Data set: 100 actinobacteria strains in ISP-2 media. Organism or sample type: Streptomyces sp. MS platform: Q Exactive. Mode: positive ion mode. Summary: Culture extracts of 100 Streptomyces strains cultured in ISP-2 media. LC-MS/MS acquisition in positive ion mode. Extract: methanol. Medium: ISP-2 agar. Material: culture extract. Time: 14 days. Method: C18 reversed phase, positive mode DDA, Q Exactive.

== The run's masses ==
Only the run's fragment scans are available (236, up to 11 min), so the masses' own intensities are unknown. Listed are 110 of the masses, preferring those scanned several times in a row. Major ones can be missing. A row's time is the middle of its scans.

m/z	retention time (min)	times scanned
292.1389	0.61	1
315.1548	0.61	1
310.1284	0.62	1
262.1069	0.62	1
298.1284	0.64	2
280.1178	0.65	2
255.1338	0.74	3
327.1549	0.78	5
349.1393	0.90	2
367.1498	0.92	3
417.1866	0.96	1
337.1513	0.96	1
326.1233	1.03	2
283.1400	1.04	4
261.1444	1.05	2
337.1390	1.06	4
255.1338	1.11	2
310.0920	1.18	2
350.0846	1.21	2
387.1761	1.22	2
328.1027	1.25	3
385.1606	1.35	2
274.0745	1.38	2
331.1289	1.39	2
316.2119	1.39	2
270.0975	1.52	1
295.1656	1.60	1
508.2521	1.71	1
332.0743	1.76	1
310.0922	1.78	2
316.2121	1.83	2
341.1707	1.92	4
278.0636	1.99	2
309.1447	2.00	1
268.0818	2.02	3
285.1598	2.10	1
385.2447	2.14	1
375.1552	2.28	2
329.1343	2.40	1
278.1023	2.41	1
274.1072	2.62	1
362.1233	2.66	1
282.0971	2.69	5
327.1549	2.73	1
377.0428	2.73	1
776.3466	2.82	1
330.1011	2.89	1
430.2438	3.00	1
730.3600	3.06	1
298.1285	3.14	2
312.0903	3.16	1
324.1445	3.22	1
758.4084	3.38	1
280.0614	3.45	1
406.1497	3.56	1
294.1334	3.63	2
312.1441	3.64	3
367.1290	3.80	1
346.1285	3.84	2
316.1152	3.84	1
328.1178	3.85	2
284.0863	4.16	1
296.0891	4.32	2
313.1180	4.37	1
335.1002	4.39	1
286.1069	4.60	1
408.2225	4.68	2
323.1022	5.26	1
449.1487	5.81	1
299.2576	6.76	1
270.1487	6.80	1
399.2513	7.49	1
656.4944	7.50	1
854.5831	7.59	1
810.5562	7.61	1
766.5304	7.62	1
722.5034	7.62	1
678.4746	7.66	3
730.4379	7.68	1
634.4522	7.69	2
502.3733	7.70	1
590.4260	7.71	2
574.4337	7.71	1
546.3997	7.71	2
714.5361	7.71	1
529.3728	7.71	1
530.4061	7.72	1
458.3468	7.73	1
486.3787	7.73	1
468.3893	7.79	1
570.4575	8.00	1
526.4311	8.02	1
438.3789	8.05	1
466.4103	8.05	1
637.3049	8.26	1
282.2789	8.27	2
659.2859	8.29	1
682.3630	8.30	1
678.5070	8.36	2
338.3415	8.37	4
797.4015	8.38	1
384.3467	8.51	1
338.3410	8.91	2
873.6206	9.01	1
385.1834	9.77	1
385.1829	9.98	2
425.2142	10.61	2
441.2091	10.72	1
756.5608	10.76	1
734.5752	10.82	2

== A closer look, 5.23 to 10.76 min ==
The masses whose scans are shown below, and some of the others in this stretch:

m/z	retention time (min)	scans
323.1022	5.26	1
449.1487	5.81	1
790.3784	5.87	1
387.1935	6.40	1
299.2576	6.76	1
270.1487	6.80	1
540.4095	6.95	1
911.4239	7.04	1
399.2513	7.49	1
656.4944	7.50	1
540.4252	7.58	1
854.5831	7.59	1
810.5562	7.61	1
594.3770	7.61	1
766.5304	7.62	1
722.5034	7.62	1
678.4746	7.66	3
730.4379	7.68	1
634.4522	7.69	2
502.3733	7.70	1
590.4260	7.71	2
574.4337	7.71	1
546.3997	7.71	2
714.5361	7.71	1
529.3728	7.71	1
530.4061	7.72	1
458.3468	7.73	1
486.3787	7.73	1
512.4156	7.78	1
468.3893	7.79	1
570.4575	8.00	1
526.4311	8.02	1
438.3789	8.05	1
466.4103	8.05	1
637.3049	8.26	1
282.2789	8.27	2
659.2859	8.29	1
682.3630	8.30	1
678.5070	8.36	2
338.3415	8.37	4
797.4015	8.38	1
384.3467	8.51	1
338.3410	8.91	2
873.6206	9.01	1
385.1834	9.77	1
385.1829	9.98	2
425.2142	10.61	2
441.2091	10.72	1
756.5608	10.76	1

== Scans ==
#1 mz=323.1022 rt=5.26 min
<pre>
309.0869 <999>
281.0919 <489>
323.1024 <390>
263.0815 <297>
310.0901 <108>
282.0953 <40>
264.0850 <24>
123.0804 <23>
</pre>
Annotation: Tentatively COC(=O)c1cc2c([nH]c3ccccc32)c(-c2ccc(CO)o2)n1 (C18H14N2O4, [M+H]+). (p = 0.63).
Candidates for C18H14N2O4 [M+H]+, with the chance of each:
- COC(=O)c1cc2c([nH]c3ccccc32)c(-c2ccc(CO)o2)n1: 0.63
- none of these: 0.37
Peak formulas, by exact mass:
- 323.1024: precursor
- 309.0869: C17H13N2O4+ (CH2 lost)
- 281.0919: C16H13N2O3+ (C2H2O lost)
- 263.0815: C16H11N2O2+ (C2H4O2 lost)

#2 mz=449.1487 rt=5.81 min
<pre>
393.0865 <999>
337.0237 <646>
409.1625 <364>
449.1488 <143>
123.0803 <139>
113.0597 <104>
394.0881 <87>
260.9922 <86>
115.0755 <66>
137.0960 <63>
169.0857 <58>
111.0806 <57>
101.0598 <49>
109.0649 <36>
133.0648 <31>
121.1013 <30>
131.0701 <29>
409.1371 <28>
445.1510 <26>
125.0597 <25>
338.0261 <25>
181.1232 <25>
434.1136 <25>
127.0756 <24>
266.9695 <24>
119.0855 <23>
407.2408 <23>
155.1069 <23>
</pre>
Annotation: Mass differences fit C4H8 to 393.0865. By mass alone: 115.0755 C6H11O2+, 111.0806 C7H11O+.

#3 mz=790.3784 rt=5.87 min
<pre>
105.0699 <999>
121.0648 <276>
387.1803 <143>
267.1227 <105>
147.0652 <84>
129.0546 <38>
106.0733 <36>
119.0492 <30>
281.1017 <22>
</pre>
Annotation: Tentative composition C44H56NO12+. This ion alone may not settle the call. (p = 0.71).
Peak formulas, by exact mass:
- 387.1803: C22H27O6+
- 267.1227: C14H19O5+
- 147.0652: C6H11O4+
- 121.0648: C8H9O+
- 105.0699: C8H9+

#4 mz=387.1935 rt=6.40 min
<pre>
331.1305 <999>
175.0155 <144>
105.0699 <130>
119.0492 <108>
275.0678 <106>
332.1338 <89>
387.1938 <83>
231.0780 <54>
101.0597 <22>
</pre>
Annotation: Mass differences fit C4H8 to 331.1305. By mass alone: 105.0699 C8H9+. Ranked ion formulas (unconfirmed): C19H32O6P+ 0.31. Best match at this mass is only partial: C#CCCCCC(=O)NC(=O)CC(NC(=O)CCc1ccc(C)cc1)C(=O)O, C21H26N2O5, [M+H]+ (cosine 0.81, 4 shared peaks).

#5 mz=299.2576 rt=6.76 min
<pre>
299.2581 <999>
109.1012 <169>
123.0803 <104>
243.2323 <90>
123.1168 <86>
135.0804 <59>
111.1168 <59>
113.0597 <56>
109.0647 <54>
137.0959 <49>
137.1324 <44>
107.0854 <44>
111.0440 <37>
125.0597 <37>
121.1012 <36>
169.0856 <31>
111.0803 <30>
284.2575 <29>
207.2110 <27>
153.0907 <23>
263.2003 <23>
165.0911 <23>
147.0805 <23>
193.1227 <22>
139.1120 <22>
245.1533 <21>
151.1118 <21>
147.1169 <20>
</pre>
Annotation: Composition C18H35O3+; not identified further. (p = 0.98).
Peak formulas, by exact mass:
- 299.2581: precursor
- 243.2323: C15H31O2+ (C3H4O lost)
- 207.2110: C15H27+ (C3H8O3 lost)
- 153.0907: C9H13O2+
- 151.1118: C10H15O+
- 147.1169: C11H15+
- 139.1120: C9H15O+
- 137.1324: C10H17+
- 137.0959: C9H13O+
- 135.0804: C9H11O+
- 125.0597: C7H9O2+
- 123.1168: C9H15+
- 123.0803: C8H11O+
- 121.1012: C9H13+
- 113.0597: C6H9O2+
- 111.1168: C8H15+
- 111.0803: C7H11O+
- 111.0440: C6H7O2+
- 109.1012: C8H13+
- 109.0647: C7H9O+
- 107.0854: C8H11+

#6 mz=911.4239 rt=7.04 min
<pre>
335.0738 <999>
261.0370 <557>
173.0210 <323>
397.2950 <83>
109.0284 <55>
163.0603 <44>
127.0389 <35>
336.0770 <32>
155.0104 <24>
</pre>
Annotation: Tentative composition C38H72O22P+. (p = 0.68).
Candidates for C38H71O22P [M+H]+, with the chance of each:
- LPIM2(17:0/0:0), CCCCCCCCCCCCCCCCC(=O)OCC(O)COP(=O)(O)OC1C(OC2OC(CO)C(O)C(O)C2O)C(O)C(O)C(O)C1OC1OC(CO)C(O)C(O)C1O: 0.44
- none of these: 0.56
Peak formulas, by exact mass:
- 397.2950: C23H41O5+
- 335.0738: C9H20O11P+
- 261.0370: C6H14O9P+
- 173.0210: C3H10O6P+
- 163.0603: C6H11O5+
- 109.0284: C6H5O2+

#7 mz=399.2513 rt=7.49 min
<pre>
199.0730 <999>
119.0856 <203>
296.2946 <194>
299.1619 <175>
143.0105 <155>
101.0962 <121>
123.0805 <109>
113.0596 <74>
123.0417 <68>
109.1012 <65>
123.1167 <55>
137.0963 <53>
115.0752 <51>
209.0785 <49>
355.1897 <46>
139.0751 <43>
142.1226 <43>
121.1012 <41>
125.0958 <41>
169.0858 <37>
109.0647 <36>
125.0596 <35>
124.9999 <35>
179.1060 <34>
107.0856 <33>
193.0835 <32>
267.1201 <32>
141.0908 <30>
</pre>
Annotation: Likely Tri(butoxyethyl)phosphate, CCCCOCCOP(=O)(OCCOCCCC)OCCOCCCC (C18H39O7P, [M+H]+). (p = 0.88). Class: Organic phosphoric acids and derivatives.
Candidates for C18H39O7P [M+H]+, with the chance of each:
- Tri(butoxyethyl)phosphate, CCCCOCCOP(=O)(OCCOCCCC)OCCOCCCC: 0.88
- none of these: 0.12
Peak formulas, by exact mass:
- 355.1897: C15H32O7P+ (C3H8 lost)
- 299.1619: C12H28O6P+ (piece *OP(=O)(OCCOCCCC)OCCOCCCC)
- 199.0730: C6H16O5P+
- 143.0105: C2H8O5P+
- 139.0751: C8H11O2+
- 137.0963: C9H13O+
- 125.0958: C8H13O+
- 123.1167: C9H15+
- 123.0805: C8H11O+
- 121.1012: C9H13+
- 119.0856: C9H11+
- 115.0752: C6H11O2+
- 113.0596: C6H9O2+
- 109.1012: C8H13+
- 101.0962: C6H13O+ (piece *CCOCCCC)

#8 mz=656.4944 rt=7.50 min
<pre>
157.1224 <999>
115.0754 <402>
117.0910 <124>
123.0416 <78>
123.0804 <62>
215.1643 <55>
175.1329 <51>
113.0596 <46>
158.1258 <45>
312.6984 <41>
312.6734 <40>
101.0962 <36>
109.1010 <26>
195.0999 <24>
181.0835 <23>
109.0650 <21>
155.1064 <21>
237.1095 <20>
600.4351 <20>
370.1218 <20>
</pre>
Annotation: C33H70NO11+; most likely C33H66O11 as [M+NH4]+. No structure assigned. (p = 0.80).
Candidates for C33H66O11 [M+NH4]+, with the chance of each:
- C=CCOCC(C)OCC(C)OCC(C)OCC(C)OCC(C)OCC(C)OCC(C)OCC(C)OCC(C)OCC(C)O (in silico): 0.09
- C=CCOC(C)COC(C)COC(C)COC(C)COC(C)COC(C)COC(C)COC(C)COC(C)COC(C)CO (in silico): 0.06
- C=CCOCCCOCCCOCCCOCCCOCCCOCCCOCCCOCCCOCCCOCC(C)O: 0.05
- CCC(C)(C)C(=O)OCC(C)OCC(C)OCC(C)OCC(C)OCC(C)OCC(C)OCC(C)OCC(C)OCC(C)O: 0.03
- none of these: 0.77
Peak formulas, by exact mass:
- 215.1643: C12H23O3+
- 175.1329: C9H19O3+
- 157.1224: C9H17O2+
- 123.0804: C8H11O+
- 117.0910: C6H13O2+
- 115.0754: C6H11O2+
- 113.0596: C6H9O2+

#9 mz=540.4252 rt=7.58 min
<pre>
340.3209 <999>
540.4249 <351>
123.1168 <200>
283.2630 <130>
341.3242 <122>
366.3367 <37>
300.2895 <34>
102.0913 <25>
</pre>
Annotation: C31H58NO6+; most likely C31H57NO6 as [M+H]+. No structure assigned. (p = 0.81).
Candidates for C31H57NO6 [M+H]+, with the chance of each:
- CCCCCCCCCCCCCCCC(=O)OCCN1C(C)(C)CC(OC(=O)CCC(=O)O)CC1(C)C (in silico): 0.23
- none of these: 0.77
Peak formulas, by exact mass:
- 540.4249: precursor
- 340.3209: C21H42NO2+
- 283.2630: C18H35O2+
- 123.1168: C9H15+

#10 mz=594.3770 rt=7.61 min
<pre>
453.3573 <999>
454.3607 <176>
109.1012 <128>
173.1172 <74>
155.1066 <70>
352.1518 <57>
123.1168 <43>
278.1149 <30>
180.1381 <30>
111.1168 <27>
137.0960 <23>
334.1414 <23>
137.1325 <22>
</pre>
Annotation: Tentative composition C29H57NO9P+. (p = 0.51). Class: Glycerophospholipids.
Peak formulas, by exact mass:
- 453.3573: C27H49O5+
- 352.1518: C14H27NO7P+
- 173.1172: C9H17O3+
- 155.1066: C9H15O2+
- 123.1168: C9H15+
- 109.1012: C8H13+

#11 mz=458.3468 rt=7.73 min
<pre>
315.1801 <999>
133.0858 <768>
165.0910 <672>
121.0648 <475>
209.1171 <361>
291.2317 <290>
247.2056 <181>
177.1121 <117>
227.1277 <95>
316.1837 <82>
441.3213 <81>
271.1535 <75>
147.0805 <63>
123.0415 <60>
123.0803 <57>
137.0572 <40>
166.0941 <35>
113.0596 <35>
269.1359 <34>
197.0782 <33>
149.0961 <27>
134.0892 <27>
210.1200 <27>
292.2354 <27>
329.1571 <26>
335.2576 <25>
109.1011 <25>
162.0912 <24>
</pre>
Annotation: C25H48NO6+; most likely C25H44O6 as [M+NH4]+. No structure assigned. (p = 0.98).
Candidates for C25H44O6 [M+NH4]+, with the chance of each:
- CCCCCCC(C)(C)c1ccc(OCCOCCOCCOCCOCCO)cc1: 0.43
- CCCCCCCCCc1ccc(OCCOCCOCCOCCOCCO)cc1: 0.11
- CCCCCC(C)(CC)c1ccc(OCCOCCOCCOCCOCCO)cc1: 0.04
- CCC(C)CCC(CC)c1ccc(OCCOCCOCCOCCOCCO)cc1: 0.04
- none of these: 0.38
Peak formulas, by exact mass:
- 441.3213: C25H45O6+ (NH3 lost)
- 315.1801: C16H27O6+
- 271.1535: C14H23O5+
- 247.2056: C17H27O+
- 227.1277: C12H19O4+
- 209.1171: C12H17O3+
- 165.0910: C10H13O2+
- 147.0805: C10H11O+
- 123.0803: C8H11O+
- 121.0648: C8H9O+

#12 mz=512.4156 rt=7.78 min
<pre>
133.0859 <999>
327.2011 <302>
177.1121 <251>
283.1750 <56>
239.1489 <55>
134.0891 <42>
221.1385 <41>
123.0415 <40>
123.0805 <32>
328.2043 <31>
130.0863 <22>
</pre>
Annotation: C26H58NO8+; most likely C26H54O8 as [M+NH4]+. No structure assigned. (p = 0.96).
Candidates for C26H54O8 [M+NH4]+, with the chance of each:
- Dodecylheptaglycol, CCCCCCCCCCCCOCCOCCOCCOCCOCCOCCOCCO: 0.38
- CCCCCCCCCCC(C)OCCOCCOCCOCCOCCOCCOCCO (in silico): 0.04
- CCCCCCCC(CCCC)OCCOCCOCCOCCOCCOCCOCCO: 0.04
- none of these: 0.54
Peak formulas, by exact mass:
- 327.2011: C14H31O8+
- 283.1750: C12H27O7+
- 239.1489: C10H23O6+
- 221.1385: C10H21O5+
- 177.1121: C8H17O4+
- 133.0859: C6H13O3+

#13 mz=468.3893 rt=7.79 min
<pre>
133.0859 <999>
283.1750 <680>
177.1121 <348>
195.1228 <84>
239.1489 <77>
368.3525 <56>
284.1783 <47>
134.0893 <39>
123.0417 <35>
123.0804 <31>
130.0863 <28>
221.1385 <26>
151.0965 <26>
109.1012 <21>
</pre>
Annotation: C24H54NO7+; most likely C24H50O7 as [M+NH4]+. No structure assigned. (p = 0.96).
Peak formulas, by exact mass:
- 368.3525: C23H46NO2+
- 283.1750: C12H27O7+
- 239.1489: C10H23O6+
- 195.1228: C8H19O5+

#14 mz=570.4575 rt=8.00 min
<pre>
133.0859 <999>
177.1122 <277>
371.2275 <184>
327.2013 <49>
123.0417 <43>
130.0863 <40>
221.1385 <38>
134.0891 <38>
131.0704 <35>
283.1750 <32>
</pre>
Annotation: C29H64NO9+; most likely C29H60O9 as [M+NH4]+. No structure assigned. (p = 0.92). Class: Organooxygen compounds.
Candidates for C29H60O9 [M+NH4]+, with the chance of each:
- CCCCCCCCCCCC(C)OCCOCCOCCOCCOCCOCCOCCOCCO: 0.27
- CCCCCCCCCCCCCOCCOCCOCCOCCOCCOCCOCCOCCO: 0.18
- none of these: 0.55
Peak formulas, by exact mass:
- 371.2275: C16H35O9+
- 327.2013: C14H31O8+
- 177.1122: C8H17O4+
- 133.0859: C6H13O3+

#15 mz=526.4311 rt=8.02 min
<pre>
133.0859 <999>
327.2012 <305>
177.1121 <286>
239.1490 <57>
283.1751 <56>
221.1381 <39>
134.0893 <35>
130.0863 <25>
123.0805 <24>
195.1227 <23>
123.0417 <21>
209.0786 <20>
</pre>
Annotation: C27H60NO8+; most likely C27H56O8 as [M+NH4]+. No structure assigned. (p = 0.98).
Candidates for C27H56O8 [M+NH4]+, with the chance of each:
- CCCCCCCCCCCCCOCCOCCOCCOCCOCCOCCOCCO: 0.17
- CCCCCCCCCCCC(C)OCCOCCOCCOCCOCCOCCOCCO (in silico): 0.09
- none of these: 0.74
Peak formulas, by exact mass:
- 327.2012: C14H31O8+
- 283.1751: C12H27O7+
- 239.1490: C10H23O6+

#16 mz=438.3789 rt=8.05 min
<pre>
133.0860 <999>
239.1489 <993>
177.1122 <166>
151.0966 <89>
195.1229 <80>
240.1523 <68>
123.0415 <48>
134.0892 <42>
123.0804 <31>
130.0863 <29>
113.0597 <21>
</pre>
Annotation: C23H52NO6+; most likely C23H48O6 as [M+NH4]+. No structure assigned. (p = 0.92).
Candidates for C23H48O6 [M+NH4]+, with the chance of each:
- 2-[2-[2-[2-(2-tridecoxyethoxy)ethoxy]ethoxy]ethoxy]ethanol, CCCCCCCCCCCCCOCCOCCOCCOCCOCCO: 0.13
- CCCCCCCCCCCC(C)OCCOCCOCCOCCOCCO (in silico): 0.12
- none of these: 0.75
Peak formulas, by exact mass:
- 239.1489: C10H23O6+
- 195.1229: C8H19O5+
- 151.0966: C6H15O4+

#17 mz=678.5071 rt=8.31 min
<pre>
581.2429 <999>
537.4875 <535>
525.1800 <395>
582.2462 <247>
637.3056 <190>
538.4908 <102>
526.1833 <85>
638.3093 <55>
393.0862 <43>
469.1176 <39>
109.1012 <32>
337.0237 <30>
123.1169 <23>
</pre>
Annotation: PE 31:0, C36H72NO8P, [M+H]+; phosphatidylethanolamine by its class-specific fragments.
Peak formulas, by exact mass:
- 537.4875: C34H65O4+

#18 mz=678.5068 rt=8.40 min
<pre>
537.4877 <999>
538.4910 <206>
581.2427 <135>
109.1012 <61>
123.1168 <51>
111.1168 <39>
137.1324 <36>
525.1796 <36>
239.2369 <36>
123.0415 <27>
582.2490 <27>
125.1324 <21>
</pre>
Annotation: phosphatidylethanolamine; PE 31:0; C36H72NO8P; [M+H]+.
Peak formulas, by exact mass:
- 537.4877: C34H65O4+
- 123.1168: C9H15+
- 109.1012: C8H13+

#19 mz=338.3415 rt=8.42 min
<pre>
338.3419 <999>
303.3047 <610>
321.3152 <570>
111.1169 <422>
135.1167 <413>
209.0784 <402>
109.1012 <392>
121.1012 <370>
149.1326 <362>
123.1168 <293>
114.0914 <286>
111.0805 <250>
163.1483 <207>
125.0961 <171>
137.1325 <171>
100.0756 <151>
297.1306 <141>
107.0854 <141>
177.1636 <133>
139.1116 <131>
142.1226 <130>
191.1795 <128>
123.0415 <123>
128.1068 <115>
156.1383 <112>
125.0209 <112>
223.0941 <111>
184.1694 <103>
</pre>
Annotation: C22H43NO, [M+H]+: FA 22:1 amide or an isomer (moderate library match).
Peak formulas, by exact mass:
- 338.3419: precursor
- 321.3152: C22H41O+ (NH3 lost)
- 303.3047: C22H39+ (H2O + NH3 lost)
- 184.1694: C11H22NO+
- 177.1636: C13H21+
- 163.1483: C12H19+
- 156.1383: C9H18NO+
- 149.1326: C11H17+
- 142.1226: C8H16NO+
- 139.1116: C9H15O+
- 137.1325: C10H17+
- 135.1167: C10H15+
- 128.1068: C7H14NO+
- 125.0961: C8H13O+
- 123.1168: C9H15+
- 121.1012: C9H13+
- 114.0914: C6H12NO+
- 111.1169: C8H15+
- 109.1012: C8H13+
- 107.0854: C8H11+
- 100.0756: C5H10NO+

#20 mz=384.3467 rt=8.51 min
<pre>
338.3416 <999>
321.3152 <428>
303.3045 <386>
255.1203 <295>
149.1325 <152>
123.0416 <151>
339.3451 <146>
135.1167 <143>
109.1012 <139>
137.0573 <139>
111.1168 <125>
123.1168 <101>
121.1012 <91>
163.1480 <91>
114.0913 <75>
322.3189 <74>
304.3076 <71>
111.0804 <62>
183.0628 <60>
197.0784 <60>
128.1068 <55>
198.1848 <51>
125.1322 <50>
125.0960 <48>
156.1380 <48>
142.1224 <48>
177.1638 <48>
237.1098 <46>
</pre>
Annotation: C23H46NO3+; most likely C23H45NO3 as [M+H]+. No structure assigned. (p = 0.98).
Peak formulas, by exact mass:
- 338.3416: C22H44NO+ (CH2O2 lost)
- 321.3152: C22H41O+ (CH5NO2 lost)
- 303.3045: C22H39+
- 198.1848: C12H24NO+
- 177.1638: C13H21+
- 163.1480: C12H19+
- 156.1380: C9H18NO+
- 149.1325: C11H17+
- 142.1224: C8H16NO+
- 135.1167: C10H15+
- 128.1068: C7H14NO+
- 125.1322: C9H17+
- 125.0960: C8H13O+
- 123.1168: C9H15+
- 121.1012: C9H13+
- 114.0913: C6H12NO+
- 111.1168: C8H15+
- 111.0804: C7H11O+
- 109.1012: C8H13+

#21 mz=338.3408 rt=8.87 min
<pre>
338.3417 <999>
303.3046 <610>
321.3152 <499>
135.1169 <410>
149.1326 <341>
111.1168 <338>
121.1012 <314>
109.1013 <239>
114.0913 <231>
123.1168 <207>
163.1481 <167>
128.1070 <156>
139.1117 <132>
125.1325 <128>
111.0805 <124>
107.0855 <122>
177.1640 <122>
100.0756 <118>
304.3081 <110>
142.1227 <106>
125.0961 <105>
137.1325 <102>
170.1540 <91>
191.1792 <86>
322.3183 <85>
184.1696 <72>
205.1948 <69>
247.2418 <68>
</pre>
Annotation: Lipid FA 22:1 amide (C22H43NO, [M+H]+), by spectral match.
Peak formulas, by exact mass:
- 338.3417: precursor
- 321.3152: C22H41O+ (NH3 lost)
- 303.3046: C22H39+ (H2O + NH3 lost)
- 184.1696: C11H22NO+
- 177.1640: C13H21+
- 170.1540: C10H20NO+
- 163.1481: C12H19+
- 149.1326: C11H17+
- 142.1227: C8H16NO+
- 139.1117: C9H15O+
- 137.1325: C10H17+
- 135.1169: C10H15+
- 128.1070: C7H14NO+
- 125.1325: C9H17+
- 123.1168: C9H15+
- 121.1012: C9H13+
- 114.0913: C6H12NO+
- 111.1168: C8H15+
- 109.1013: C8H13+

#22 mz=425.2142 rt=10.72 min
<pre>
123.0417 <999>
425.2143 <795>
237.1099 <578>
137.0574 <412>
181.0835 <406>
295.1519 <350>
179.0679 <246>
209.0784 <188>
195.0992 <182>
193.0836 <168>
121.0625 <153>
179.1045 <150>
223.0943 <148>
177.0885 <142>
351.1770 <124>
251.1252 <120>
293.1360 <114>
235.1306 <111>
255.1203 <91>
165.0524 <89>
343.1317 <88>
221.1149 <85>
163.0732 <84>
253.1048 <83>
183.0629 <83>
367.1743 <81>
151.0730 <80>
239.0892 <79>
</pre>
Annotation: C20H34NaO8+; most likely C20H34O8 as [M+Na]+. No structure assigned. (p = 0.91).
Peak formulas, by exact mass:
- 425.2143: precursor
- 351.1770: C17H28NaO6+ (C3H6O2 lost)
- 295.1519: C14H24NaO5+
- 293.1360: C14H22NaO5+
- 255.1203: C11H20NaO5+
- 253.1048: C11H18NaO5+
- 251.1252: C12H20NaO4+
- 239.0892: C10H16NaO5+
- 237.1099: C11H18NaO4+
- 235.1306: C12H20NaO3+
- 223.0943: C10H16NaO4+
- 221.1149: C11H18NaO3+
- 209.0784: C9H14NaO4+
- 195.0992: C9H16NaO3+
- 193.0836: C9H14NaO3+
- 183.0629: C7H12NaO4+
- 181.0835: C8H14NaO3+
- 179.1045: C9H16NaO2+
- 179.0679: C8H12NaO3+
- 177.0885: C9H14NaO2+
- 165.0524: C7H10NaO3+
- 163.0732: C8H12NaO2+
- 151.0730: C7H12NaO2+
- 137.0574: C6H10NaO2+
- 123.0417: C5H8NaO2+
- 121.0625: C6H10NaO+

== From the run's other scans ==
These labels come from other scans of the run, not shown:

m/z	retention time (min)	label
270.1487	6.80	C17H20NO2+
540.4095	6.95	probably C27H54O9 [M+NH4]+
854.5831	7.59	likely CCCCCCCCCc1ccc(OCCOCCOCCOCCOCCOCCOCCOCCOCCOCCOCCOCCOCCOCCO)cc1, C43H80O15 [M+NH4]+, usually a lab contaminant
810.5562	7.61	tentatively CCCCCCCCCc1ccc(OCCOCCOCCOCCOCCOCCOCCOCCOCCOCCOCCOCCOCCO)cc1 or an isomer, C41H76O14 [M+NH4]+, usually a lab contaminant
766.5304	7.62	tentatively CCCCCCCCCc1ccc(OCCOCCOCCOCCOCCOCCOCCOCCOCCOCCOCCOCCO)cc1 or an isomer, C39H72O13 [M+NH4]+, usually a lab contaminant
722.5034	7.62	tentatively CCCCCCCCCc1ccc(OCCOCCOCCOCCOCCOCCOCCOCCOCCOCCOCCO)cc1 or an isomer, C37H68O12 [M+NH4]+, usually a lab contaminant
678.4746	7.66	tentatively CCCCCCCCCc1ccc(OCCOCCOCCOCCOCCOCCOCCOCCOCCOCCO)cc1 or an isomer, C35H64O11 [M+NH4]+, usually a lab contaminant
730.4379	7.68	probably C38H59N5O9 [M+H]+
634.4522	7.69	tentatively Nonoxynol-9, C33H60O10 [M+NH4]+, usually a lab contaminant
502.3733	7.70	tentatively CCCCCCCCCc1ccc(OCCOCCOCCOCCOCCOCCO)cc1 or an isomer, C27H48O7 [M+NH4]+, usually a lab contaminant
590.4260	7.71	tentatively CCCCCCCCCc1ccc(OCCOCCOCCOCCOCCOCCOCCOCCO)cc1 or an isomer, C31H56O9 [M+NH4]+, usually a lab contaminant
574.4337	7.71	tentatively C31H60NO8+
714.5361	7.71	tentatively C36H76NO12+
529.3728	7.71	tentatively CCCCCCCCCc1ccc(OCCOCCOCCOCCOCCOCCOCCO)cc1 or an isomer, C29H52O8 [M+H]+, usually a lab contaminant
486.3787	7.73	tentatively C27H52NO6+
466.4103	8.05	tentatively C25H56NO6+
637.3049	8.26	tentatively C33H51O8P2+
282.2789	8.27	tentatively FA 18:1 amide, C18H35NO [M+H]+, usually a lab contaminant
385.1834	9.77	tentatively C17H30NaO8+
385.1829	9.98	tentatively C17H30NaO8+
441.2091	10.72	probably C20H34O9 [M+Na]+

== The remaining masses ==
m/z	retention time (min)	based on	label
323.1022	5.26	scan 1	tentatively COC(=O)c1cc2c([nH]c3ccccc32)c(-c2ccc(CO)o2)n1, C18H14N2O4 [M+H]+
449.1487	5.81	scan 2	unknown
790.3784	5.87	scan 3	tentatively C44H56NO12+
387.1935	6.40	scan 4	unknown
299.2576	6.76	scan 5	C18H35O3+
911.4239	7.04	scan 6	tentatively C38H72O22P+
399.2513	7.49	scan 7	likely Tri(butoxyethyl)phosphate, C18H39O7P [M+H]+, usually a lab contaminant
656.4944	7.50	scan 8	probably C33H66O11 [M+NH4]+
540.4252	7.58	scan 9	probably C31H57NO6 [M+H]+
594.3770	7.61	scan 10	tentatively C29H57NO9P+
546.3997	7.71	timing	probably [M+NH4]+ of the molecule that gives 529.3728 (tentatively CCCCCCCCCc1ccc(OCCOCCOCCOCCOCCOCCOCCO)cc1 or an isomer), usually a lab contaminant
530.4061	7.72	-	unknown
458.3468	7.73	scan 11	probably C25H44O6 [M+NH4]+, in a PEG-type series, so probably a contaminant
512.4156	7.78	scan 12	probably C26H54O8 [M+NH4]+
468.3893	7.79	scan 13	probably C24H50O7 [M+NH4]+
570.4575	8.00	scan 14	probably C29H60O9 [M+NH4]+
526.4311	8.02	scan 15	probably C27H56O8 [M+NH4]+
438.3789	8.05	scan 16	probably C23H48O6 [M+NH4]+
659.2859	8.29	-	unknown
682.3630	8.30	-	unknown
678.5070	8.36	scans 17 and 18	PE 31:0, C36H72NO8P [M+H]+
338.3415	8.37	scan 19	tentatively FA 22:1 amide or an isomer, C22H43NO [M+H]+, usually a lab contaminant
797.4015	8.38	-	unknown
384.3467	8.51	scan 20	probably C23H45NO3 [M+H]+
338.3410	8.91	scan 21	putatively FA 22:1 amide, C22H43NO [M+H]+, usually a lab contaminant
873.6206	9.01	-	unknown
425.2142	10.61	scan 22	probably C20H34O8 [M+Na]+
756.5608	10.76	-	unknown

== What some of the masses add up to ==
- At 7.71 min, 2 masses probably come from one molecule, tentatively CCCCCCCCCc1ccc(OCCOCCOCCOCCOCCOCCOCCO)cc1 or an isomer (C29H52O8), usually a lab contaminant: 529.3728 [M+H]+ and 546.3997 [M+NH4]+.